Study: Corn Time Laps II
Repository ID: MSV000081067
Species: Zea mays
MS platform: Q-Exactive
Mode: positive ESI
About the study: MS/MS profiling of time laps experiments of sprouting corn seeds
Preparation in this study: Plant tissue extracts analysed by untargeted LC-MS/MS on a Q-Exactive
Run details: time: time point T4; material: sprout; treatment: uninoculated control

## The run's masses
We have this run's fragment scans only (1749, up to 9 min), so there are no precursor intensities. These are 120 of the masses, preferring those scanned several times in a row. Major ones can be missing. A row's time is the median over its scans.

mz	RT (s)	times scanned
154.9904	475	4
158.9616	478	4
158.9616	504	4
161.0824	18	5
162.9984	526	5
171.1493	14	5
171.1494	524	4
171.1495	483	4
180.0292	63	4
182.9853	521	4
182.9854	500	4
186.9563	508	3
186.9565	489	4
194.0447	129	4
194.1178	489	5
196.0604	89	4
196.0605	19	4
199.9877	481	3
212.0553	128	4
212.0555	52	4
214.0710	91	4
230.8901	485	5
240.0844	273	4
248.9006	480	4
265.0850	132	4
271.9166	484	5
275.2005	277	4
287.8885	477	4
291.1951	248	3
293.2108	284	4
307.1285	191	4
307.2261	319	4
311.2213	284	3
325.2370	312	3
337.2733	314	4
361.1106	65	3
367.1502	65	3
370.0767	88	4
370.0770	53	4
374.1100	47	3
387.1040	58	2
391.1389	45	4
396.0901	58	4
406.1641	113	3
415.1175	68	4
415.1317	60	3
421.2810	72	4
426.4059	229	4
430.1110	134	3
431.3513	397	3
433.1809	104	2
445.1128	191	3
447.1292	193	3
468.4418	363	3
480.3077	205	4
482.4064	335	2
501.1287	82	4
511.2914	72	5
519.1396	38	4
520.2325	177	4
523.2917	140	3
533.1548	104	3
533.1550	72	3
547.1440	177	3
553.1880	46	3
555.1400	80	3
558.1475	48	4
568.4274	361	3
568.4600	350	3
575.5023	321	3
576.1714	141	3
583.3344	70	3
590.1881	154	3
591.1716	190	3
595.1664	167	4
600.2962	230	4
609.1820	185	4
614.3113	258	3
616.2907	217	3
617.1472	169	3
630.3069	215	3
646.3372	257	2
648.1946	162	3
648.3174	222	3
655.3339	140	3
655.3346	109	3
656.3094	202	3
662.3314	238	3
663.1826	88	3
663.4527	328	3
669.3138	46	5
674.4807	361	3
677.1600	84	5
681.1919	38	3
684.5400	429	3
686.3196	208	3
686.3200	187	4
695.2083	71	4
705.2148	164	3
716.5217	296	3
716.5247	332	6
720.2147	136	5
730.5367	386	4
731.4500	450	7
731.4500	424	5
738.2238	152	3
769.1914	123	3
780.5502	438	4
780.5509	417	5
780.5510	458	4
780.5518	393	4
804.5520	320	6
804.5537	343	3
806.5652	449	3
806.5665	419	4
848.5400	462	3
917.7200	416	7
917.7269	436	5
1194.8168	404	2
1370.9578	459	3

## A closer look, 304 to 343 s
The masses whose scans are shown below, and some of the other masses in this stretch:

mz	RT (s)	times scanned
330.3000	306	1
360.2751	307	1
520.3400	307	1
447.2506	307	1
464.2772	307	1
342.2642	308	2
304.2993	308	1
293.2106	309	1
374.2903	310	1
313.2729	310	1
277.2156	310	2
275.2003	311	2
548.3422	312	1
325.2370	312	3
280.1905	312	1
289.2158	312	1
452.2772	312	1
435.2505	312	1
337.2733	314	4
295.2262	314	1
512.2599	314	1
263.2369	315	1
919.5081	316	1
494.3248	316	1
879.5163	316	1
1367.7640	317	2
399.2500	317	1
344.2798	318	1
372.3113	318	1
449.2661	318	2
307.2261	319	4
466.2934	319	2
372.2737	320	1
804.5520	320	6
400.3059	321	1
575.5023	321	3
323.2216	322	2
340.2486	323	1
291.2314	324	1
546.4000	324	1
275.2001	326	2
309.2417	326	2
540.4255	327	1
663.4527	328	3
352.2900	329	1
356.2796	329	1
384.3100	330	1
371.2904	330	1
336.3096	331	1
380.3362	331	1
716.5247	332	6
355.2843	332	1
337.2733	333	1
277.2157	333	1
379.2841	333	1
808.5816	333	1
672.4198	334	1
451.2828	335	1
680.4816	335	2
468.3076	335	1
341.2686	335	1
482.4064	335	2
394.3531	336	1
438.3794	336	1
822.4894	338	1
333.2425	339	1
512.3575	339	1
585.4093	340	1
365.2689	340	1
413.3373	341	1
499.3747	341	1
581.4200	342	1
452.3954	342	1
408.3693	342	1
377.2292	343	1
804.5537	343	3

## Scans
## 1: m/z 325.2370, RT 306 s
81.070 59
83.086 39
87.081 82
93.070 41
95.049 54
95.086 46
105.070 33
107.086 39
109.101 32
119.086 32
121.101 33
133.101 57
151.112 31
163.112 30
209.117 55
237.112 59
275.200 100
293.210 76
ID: The ion is C19H33O4+. (p = 0.99)

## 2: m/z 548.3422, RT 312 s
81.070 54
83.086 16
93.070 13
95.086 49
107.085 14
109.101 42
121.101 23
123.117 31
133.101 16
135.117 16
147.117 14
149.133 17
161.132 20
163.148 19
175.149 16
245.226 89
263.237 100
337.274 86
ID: Peaks explained: 337.274 C21H37O3+, 263.237 C18H31O+, 245.226 C18H29+, 109.101 C8H13+, 95.086 C7H11+, 81.070 C6H9+. Ion C27H50NO10+, likely [M+NH4]+ of C27H46O10; structure open. (p = 0.93) Class: Fatty Acyls.

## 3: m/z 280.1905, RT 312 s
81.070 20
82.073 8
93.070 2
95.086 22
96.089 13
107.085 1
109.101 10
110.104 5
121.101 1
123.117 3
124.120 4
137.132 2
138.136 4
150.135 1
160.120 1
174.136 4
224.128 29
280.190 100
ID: Assigned ions: 224.128 C12H18NO3+, 109.101 C8H13+, 95.086 C7H11+, 81.070 C6H9+. The ion is C16H26NO3+. (p = 0.99)

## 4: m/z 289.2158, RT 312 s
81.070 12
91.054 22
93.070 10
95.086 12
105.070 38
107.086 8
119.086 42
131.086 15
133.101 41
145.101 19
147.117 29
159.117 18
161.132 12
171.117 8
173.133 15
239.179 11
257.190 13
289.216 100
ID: Assigned ions: 147.117 C11H15+, 133.101 C10H13+, 119.086 C9H11+, 105.070 C8H9+. The ion is C19H29O2+. (p = 1.00)

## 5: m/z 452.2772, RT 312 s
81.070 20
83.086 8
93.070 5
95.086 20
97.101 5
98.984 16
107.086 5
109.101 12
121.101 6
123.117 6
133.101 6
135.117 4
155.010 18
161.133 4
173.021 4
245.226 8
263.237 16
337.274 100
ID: Fragment formulas: 263.237 C18H31O+, 155.010 C3H8O5P+, 95.086 C7H11+, 81.070 C6H9+. The ion is C21H43NO7P+. (p = 0.99) Class: Glycerophospholipids.

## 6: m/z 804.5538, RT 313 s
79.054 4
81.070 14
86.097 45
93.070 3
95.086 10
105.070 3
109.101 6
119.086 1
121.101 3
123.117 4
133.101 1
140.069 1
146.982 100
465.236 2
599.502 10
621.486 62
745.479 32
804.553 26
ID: Mass differences fit C3H9N to 745.479. A weak lead: PC 36:4, C44H80NO8P, [M+Na]+. (p = 0.59)

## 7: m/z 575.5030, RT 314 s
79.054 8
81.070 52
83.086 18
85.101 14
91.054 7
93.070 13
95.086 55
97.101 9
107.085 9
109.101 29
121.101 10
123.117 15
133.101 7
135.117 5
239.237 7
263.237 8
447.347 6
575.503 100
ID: Best ion formula, uncertain: C37H67O4+. This spectrum alone may not be enough to confirm it. (p = 0.71)

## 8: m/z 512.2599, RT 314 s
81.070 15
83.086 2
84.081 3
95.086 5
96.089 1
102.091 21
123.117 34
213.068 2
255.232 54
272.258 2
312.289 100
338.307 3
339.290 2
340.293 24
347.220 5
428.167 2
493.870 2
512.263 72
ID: Fragments with one fitting formula: 123.117 C9H15+, 102.091 C5H12NO+, 95.086 C7H11+, 81.070 C6H9+.

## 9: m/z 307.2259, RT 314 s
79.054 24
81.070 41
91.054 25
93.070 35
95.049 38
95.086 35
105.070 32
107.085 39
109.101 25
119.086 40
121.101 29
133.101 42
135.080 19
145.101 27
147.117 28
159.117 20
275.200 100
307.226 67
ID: Fragment formulas: 275.200 C18H27O2+, 133.101 C10H13+, 81.070 C6H9+. The ion is C19H31O3+. (p = 1.00)

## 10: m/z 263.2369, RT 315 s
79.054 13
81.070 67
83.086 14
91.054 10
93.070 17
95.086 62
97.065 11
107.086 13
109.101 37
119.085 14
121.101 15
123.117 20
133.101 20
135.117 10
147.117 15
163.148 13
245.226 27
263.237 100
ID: Peaks explained: 95.086 C7H11+, 81.070 C6H9+. The ion is C18H31O+. (p = 1.00) Class: Fatty Acyls.

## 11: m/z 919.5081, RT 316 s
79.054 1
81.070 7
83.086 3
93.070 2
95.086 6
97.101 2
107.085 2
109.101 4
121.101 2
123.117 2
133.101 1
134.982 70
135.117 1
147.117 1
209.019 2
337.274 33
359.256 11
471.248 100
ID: Peaks explained: 471.248 C22H41NaO7P+, 134.982 CH5NaO4P+. The ion is C44H82NaO14P2+. (p = 0.91)

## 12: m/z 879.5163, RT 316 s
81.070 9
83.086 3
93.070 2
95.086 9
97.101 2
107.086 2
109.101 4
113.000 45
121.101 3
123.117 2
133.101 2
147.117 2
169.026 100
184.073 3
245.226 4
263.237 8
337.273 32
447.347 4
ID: Fragments with one fitting formula: 95.086 C7H11+, 81.070 C6H9+.

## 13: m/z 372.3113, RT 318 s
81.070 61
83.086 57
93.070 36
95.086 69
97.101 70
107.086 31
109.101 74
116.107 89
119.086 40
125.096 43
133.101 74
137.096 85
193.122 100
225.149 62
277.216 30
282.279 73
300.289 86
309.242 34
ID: Assigned ions: 300.289 C18H38NO2+, 193.122 C12H17O2+, 116.107 C6H14NO+. Best ion formula, uncertain: C21H42NO4+. (p = 0.80)

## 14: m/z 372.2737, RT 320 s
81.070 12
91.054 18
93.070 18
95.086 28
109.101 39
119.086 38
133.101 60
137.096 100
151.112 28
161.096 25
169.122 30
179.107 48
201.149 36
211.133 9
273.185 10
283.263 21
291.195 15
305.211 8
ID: Fragment formulas: 137.096 C9H13O+, 133.101 C10H13+. Ion C20H38NO5+, likely [M+NH4]+ of C20H34O5; structure open. (p = 0.97)

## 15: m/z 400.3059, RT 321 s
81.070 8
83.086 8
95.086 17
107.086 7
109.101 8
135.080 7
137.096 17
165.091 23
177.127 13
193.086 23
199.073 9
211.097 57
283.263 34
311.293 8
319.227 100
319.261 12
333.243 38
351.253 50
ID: Fragments: 351.253 C21H35O4+, 333.243 C21H33O3+, 319.227 C20H31O3+, 211.097 C11H15O4+. Best ion formula, uncertain: C22H42NO5+. (p = 0.83)

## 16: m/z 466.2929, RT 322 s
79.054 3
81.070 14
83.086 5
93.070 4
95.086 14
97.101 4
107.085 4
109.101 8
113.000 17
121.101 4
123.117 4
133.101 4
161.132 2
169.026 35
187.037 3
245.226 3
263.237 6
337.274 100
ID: Fragments: 337.274 C21H37O3+, 169.026 C4H10O5P+, 113.000 CH6O4P+, 109.101 C8H13+, 95.086 C7H11+, 81.070 C6H9+. [M+NH4]+ of C22H41O7P; a weak lead is CCCCCC=CCC=CCCCCCCCC(=O)OCC(O)COP(=O)(O)OC or something close to it. (p = 0.52)

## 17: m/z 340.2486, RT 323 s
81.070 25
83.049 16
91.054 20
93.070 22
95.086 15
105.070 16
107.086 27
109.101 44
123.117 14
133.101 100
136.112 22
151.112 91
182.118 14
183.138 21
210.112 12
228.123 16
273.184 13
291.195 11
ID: Assigned product ions: 151.112 C10H15O+, 133.101 C10H13+, 109.101 C8H13+, 107.086 C8H11+, 93.070 C7H9+, 81.070 C6H9+. The ion is C19H34NO4+. (p = 1.00)

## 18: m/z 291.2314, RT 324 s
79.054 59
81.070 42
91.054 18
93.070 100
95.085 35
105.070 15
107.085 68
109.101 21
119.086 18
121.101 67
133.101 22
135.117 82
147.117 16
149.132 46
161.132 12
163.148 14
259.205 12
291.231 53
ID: The ion is C19H31O2+. (p = 1.00) Class: Fatty Acyls.

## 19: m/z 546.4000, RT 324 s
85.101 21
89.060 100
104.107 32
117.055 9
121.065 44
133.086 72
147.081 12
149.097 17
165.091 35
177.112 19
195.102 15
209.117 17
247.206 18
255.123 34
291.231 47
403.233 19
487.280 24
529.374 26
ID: The ion is C29H56NO8+. (p = 1.00) Class: Phenol ethers.

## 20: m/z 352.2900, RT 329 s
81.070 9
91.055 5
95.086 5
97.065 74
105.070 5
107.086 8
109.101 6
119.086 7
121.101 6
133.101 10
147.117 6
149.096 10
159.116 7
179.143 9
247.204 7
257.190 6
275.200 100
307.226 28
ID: Fragments with one fitting formula: 149.096 C10H13O+, 133.101 C10H13+, 107.086 C8H11+, 97.065 C6H9O+, 81.070 C6H9+.

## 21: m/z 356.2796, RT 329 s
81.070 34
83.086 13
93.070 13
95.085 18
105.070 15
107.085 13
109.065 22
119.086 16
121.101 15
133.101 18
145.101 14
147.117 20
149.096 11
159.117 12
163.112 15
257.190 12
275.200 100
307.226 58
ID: Assigned product ions: 307.226 C19H31O3+, 275.200 C18H27O2+, 147.117 C11H15+, 133.101 C10H13+, 109.065 C7H9O+, 81.070 C6H9+. The ion is C20H38NO4+. (p = 0.93)

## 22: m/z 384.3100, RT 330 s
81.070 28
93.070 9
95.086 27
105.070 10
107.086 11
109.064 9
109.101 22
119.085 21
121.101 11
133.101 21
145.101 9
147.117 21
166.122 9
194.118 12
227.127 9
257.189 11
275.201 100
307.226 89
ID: Fragments with one fitting formula: 133.101 C10H13+, 119.085 C9H11+, 109.101 C8H13+, 95.086 C7H11+, 81.070 C6H9+. Ranked ion formulas (unconfirmed): C22H42NO4+, score 0.46.

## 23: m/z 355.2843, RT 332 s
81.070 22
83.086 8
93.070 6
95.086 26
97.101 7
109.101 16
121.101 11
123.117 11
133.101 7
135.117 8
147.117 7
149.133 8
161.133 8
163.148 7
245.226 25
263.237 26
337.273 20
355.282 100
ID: Peaks explained: 263.237 C18H31O+, 245.226 C18H29+, 95.086 C7H11+. Lipid MG 18:2 (C21H38O4, [M+H]+), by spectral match. (monoacylglycerol)

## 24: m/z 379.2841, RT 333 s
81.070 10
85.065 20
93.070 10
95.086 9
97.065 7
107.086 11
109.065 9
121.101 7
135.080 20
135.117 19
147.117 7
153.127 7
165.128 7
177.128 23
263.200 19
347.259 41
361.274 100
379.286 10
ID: Assigned product ions: 361.274 C23H37O3+, 347.259 C22H35O3+, 177.128 C12H17O+, 135.080 C9H11O+. The ion is C23H39O4+. (p = 0.99)

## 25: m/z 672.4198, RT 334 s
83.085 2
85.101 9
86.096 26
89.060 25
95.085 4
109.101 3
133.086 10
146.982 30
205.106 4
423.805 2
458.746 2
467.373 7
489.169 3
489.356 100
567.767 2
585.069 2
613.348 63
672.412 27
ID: Assigned product ions: 613.348 C30H55NaO9P+, 146.982 C2H5NaO4P+. [M+Na]+ of PC 25:1;O, C33H64NO9P. (p = 0.91)

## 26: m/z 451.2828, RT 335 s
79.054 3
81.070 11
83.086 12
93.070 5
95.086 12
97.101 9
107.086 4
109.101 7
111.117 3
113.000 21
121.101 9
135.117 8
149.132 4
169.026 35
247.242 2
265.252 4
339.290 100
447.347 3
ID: Assigned product ions: 339.290 C21H39O3+, 169.026 C4H10O5P+, 113.000 CH6O4P+. [M+H]+ of C22H43O7P; a weak lead is CCCCCCCCC=CCCCCCCCC(=O)OCC(O)COP(=O)(O)OC or something close to it. (p = 0.63) Class: Glycerophospholipids.

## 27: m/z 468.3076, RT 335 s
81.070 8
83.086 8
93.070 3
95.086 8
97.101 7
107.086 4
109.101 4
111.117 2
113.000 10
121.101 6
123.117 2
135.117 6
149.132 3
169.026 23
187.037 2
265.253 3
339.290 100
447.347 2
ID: Comes out with scan 26, and the two masses fit one molecule, C22H43O7P, as [M+H]+ there and [M+NH4]+ here. That would make the ion C22H47NO7P+.
Chance of each structure for C22H43O7P [M+NH4]+: CCCCCCCCC=CCCCCCCCC(=O)OCC(O)COP(=O)(O)OC 0.49; CCCCCCCCC=CCCCCCCCC(=O)OC(CO)COP(=O)(O)OC 0.07; not listed 0.44

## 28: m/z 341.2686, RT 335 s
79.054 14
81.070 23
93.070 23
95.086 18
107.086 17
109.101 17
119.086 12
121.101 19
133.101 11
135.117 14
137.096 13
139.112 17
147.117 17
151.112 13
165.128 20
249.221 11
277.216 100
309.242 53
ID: Assigned product ions: 309.242 C19H33O3+, 277.216 C18H29O2+, 93.070 C7H9+, 81.070 C6H9+. Ion C20H37O4+, likely [M+H]+ of C20H36O4; structure open. (p = 0.98)

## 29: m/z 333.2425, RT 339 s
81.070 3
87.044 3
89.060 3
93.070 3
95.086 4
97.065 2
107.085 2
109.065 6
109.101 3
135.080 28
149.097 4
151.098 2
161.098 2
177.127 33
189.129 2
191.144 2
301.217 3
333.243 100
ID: Assigned ions: 177.127 C12H17O+, 149.097 C10H13O+, 135.080 C9H11O+, 109.065 C7H9O+, 95.086 C7H11+, 93.070 C7H9+. The ion is C21H33O3+. (p = 0.99)

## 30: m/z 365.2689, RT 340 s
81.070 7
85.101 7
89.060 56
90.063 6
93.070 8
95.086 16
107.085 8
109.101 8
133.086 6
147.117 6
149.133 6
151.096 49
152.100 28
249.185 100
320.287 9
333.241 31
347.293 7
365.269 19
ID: Peaks explained: 333.241 C21H33O3+, 249.185 C16H25O2+, 151.096 C6H15O4+. Ion C22H37O4+, likely [M+H]+ of C22H36O4; structure open. (p = 0.88)

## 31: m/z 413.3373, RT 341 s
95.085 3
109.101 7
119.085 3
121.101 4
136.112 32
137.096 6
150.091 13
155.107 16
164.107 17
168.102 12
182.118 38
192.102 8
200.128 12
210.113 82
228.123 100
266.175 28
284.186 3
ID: Fragment formulas: 228.123 C11H18NO4+, 210.113 C11H16NO3+. Best ion formula, uncertain: C23H45N2O4+. (p = 0.78)

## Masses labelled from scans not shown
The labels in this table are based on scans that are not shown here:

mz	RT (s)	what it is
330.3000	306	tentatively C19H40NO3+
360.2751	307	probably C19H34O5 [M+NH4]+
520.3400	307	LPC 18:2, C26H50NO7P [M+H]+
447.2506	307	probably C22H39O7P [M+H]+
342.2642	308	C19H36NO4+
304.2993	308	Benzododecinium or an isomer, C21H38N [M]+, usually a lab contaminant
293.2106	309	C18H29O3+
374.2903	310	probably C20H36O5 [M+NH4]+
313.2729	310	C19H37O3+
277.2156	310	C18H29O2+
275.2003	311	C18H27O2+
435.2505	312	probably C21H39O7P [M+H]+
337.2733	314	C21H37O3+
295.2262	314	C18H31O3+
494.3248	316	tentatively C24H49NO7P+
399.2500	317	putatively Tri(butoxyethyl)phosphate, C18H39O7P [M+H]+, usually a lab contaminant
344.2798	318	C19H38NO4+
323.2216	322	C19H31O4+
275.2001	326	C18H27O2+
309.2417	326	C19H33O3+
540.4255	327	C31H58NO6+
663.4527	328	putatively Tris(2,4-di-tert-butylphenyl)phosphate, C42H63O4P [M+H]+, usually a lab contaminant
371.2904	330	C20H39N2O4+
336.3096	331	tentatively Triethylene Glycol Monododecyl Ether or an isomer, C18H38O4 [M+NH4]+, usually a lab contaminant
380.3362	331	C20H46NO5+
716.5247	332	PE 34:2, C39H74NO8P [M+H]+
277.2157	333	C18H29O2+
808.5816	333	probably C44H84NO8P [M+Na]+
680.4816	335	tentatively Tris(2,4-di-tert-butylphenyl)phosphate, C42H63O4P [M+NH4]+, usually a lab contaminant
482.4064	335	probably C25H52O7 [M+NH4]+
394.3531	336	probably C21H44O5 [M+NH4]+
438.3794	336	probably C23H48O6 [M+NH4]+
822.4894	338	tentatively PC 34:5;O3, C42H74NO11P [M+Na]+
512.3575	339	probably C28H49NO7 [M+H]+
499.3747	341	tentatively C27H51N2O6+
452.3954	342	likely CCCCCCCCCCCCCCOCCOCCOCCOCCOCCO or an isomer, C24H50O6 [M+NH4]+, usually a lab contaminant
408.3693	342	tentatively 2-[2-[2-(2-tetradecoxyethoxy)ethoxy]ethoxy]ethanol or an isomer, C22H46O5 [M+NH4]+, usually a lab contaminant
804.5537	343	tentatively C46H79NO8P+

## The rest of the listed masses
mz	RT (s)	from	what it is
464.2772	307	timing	probably [M+NH4]+ of the molecule that gives 447.2506 (C22H39O7P)
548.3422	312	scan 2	probably C27H46O10 [M+NH4]+
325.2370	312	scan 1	C19H33O4+
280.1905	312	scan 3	C16H26NO3+
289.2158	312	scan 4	C19H29O2+
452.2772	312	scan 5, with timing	probably [M+NH4]+ of the molecule that gives 435.2505 (C21H39O7P)
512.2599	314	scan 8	not assigned
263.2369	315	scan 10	C18H31O+
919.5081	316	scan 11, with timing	probably [2M+Na]+ of the molecule that gives 466.2934 (tentatively CCCCCC=CCC=CCCCCCCCC(=O)OCC(O)COP(=O)(O)OC or an isomer)
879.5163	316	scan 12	not assigned
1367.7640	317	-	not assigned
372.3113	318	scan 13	tentatively C21H42NO4+
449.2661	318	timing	probably [M+H]+ of the molecule that gives 466.2934 (tentatively CCCCCC=CCC=CCCCCCCCC(=O)OCC(O)COP(=O)(O)OC or an isomer)
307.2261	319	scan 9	C19H31O3+
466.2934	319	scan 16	tentatively CCCCCC=CCC=CCCCCCCCC(=O)OCC(O)COP(=O)(O)OC or an isomer, C22H41O7P [M+NH4]+
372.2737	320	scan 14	probably C20H34O5 [M+NH4]+
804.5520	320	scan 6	tentatively PC 36:4, C44H80NO8P [M+Na]+
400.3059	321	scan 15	tentatively C22H42NO5+
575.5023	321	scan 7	tentatively C37H67O4+
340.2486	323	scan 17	C19H34NO4+
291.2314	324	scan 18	C19H31O2+
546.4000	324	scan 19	C29H56NO8+
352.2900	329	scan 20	not assigned
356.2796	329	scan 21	C20H38NO4+
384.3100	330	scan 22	not assigned
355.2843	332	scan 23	putatively MG 18:2, C21H38O4 [M+H]+
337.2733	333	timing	probably [M+H-H2O]+ of the molecule that gives 355.2843 (putatively MG 18:2)
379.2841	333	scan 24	C23H39O4+
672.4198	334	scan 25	PC 25:1;O, C33H64NO9P [M+Na]+
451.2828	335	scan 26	tentatively CCCCCCCCC=CCCCCCCCC(=O)OCC(O)COP(=O)(O)OC or an isomer, C22H43O7P [M+H]+
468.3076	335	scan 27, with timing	probably [M+NH4]+ of the molecule that gives 451.2828 (tentatively CCCCCCCCC=CCCCCCCCC(=O)OCC(O)COP(=O)(O)OC or an isomer)
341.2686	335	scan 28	probably C20H36O4 [M+H]+
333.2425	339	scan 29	C21H33O3+
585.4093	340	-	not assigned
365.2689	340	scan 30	probably C22H36O4 [M+H]+
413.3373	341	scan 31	tentatively C23H45N2O4+
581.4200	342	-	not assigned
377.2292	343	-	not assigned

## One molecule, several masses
- At 307 s, 2 masses probably come from one molecule, C22H39O7P: 447.2506 [M+H]+ and 464.2772 [M+NH4]+.
- At 312 s, 2 masses probably come from one molecule, C21H39O7P: 435.2505 [M+H]+ and 452.2772 [M+NH4]+.
- At 319 s, 3 masses probably come from one molecule, tentatively CCCCCC=CCC=CCCCCCCCC(=O)OCC(O)COP(=O)(O)OC or an isomer (C22H41O7P): 466.2934 [M+NH4]+, 449.2661 [M+H]+ and 919.5081 [2M+Na]+.
- At 332 s, 2 masses probably come from one molecule, putatively MG 18:2 (C21H38O4): 355.2843 [M+H]+ and 337.2733 [M+H-H2O]+.
- At 335 s, 2 masses probably come from one molecule, tentatively CCCCCCCCC=CCCCCCCCC(=O)OCC(O)COP(=O)(O)OC or an isomer (C22H43O7P): 451.2828 [M+H]+ and 468.3076 [M+NH4]+.